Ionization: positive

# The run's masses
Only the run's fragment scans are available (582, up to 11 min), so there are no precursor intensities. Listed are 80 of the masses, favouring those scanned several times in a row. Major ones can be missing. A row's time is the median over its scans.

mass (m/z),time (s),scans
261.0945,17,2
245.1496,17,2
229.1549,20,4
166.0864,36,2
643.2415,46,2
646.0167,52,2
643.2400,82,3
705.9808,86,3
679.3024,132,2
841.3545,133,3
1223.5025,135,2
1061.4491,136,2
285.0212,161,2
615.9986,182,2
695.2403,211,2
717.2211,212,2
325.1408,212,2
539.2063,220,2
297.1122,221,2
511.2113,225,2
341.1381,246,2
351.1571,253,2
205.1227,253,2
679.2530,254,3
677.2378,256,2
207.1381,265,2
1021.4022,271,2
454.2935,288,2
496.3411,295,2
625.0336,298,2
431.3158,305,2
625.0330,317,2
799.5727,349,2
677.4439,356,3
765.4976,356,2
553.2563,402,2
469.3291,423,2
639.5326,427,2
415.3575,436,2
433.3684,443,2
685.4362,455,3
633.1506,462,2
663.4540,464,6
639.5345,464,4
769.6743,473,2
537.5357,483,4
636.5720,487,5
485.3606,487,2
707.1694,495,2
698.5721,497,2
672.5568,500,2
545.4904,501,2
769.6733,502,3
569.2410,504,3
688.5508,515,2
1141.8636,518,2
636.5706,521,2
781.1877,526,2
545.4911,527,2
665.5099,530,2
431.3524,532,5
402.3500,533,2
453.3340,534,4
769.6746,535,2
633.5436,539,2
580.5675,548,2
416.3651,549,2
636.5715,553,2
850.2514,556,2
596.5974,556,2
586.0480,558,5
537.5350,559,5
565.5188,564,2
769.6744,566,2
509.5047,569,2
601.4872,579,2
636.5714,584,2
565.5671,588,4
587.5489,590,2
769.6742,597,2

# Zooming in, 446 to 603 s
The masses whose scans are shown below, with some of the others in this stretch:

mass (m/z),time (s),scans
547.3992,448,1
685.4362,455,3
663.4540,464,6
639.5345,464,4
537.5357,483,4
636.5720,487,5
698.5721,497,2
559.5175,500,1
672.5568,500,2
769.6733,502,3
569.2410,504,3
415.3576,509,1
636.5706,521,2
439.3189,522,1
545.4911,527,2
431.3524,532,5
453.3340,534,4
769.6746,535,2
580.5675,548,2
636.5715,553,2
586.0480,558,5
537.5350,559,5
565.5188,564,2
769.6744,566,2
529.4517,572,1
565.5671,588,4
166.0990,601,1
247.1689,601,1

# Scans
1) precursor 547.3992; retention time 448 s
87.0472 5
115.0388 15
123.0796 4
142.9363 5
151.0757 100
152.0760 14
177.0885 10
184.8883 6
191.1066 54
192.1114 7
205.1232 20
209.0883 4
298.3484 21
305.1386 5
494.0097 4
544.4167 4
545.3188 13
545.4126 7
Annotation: Tentative composition C33H55O6+. Confidence 0.88.
Peaks: 115.0388: C5H7O3+ | 123.0796: C8H11O+ | 151.0757: C9H11O2+ | 191.1066: C12H15O2+ | 205.1232: C13H17O2+ | 305.1386: C17H21O5+

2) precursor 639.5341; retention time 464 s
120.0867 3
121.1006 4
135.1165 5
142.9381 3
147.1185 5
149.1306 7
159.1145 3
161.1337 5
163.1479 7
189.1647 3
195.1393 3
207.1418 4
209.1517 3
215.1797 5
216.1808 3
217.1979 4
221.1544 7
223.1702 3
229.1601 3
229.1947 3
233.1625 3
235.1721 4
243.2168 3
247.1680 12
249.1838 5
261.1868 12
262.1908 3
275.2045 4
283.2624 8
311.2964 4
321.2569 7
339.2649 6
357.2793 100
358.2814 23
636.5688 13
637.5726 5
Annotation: Tentative composition C42H71O4+. A better scan would help confirm this. Confidence 0.75.
Peaks: 121.1006: C9H13+ | 135.1165: C10H15+ | 163.1479: C12H19+ | 215.1797: C16H23+ | 221.1544: C14H21O2+ | 283.2624: C18H35O2+ | 321.2569: C24H33+ | 357.2793: C24H37O2+

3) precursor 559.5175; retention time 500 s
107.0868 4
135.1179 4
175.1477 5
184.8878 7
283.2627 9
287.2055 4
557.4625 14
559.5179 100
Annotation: The ion is C34H68N2NaO2+. Another ion of the same compound would help confirm this.

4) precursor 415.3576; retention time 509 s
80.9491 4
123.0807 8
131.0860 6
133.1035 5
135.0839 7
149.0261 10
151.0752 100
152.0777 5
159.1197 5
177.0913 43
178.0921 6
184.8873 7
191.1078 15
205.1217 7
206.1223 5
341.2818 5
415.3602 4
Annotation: Ranked ion formulas (unconfirmed): C28H47O2+, score 0.76. Assuming C28H47O2+: assigned ions: 205.1217 C13H17O2+, 191.1078 C12H15O2+, 177.0913 C11H13O2+, 151.0752 C9H11O2+, 131.0860 C10H11+, 123.0807 C8H11O+.

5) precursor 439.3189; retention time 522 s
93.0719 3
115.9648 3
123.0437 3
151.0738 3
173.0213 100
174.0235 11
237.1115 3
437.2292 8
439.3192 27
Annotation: Ranked ion formulas (unconfirmed): C22H48O6P+, score 0.41.

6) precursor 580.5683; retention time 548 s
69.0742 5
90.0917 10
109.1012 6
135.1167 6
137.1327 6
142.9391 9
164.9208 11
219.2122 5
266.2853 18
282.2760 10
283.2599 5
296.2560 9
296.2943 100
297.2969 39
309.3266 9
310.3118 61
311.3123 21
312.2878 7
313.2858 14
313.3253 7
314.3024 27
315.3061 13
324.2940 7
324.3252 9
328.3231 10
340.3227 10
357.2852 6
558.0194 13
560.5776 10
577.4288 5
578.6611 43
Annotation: Likely formula C37H73NO3 ([M+H]+, ion C37H74NO3+). A better scan would help confirm this. Confidence 0.76.
Peaks: 90.0917: C4H12NO+ | 109.1012: C8H13+ | 135.1167: C10H15+ | 137.1327: C10H17+ | 266.2853: C18H36N+ | 296.2943: C19H38NO+ | 310.3118: C20H40NO+ | 324.3252: C21H42NO+ | 340.3227: C21H42NO2+

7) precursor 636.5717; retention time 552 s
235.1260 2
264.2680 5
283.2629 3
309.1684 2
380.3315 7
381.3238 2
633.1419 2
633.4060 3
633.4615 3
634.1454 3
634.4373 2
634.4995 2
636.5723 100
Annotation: Tentative composition C43H74NO2+.

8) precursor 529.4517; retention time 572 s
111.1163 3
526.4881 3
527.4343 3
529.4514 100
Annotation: Tentative composition C37H57N2+.

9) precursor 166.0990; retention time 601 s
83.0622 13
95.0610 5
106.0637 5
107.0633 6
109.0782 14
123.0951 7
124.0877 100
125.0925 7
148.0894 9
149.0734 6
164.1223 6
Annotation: Losses from the precursor: C2H2O to 124.0877. Fragments with one fitting formula: 95.0610 C5H7N2+.

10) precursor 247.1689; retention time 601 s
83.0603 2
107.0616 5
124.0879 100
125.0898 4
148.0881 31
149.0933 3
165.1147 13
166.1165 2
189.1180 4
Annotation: Tentative composition C16H23O2+. Confidence 0.54.
Peaks: 148.0881: C10H12O+•

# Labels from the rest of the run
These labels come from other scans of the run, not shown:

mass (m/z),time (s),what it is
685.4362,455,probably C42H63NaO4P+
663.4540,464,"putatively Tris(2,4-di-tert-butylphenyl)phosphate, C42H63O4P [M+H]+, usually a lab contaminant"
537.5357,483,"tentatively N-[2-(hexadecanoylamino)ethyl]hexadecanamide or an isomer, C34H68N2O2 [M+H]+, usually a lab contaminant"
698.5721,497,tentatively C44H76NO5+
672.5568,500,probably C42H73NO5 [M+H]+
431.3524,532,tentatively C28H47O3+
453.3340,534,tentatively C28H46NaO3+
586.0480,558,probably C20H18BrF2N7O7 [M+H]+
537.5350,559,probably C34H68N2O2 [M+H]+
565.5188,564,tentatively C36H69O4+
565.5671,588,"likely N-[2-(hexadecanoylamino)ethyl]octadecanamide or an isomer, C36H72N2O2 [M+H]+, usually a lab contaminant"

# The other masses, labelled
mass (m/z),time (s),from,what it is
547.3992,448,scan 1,tentatively C33H55O6+
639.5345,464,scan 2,tentatively C42H71O4+
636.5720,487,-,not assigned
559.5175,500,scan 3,probably C34H68N2NaO2+
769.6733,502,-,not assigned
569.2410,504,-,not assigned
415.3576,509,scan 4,not assigned
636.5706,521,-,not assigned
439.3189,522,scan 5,not assigned
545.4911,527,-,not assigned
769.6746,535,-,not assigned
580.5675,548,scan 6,probably C37H73NO3 [M+H]+
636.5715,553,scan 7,tentatively C43H74NO2+
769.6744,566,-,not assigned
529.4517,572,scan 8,tentatively C37H57N2+
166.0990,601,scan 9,not assigned
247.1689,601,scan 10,tentatively C16H23O2+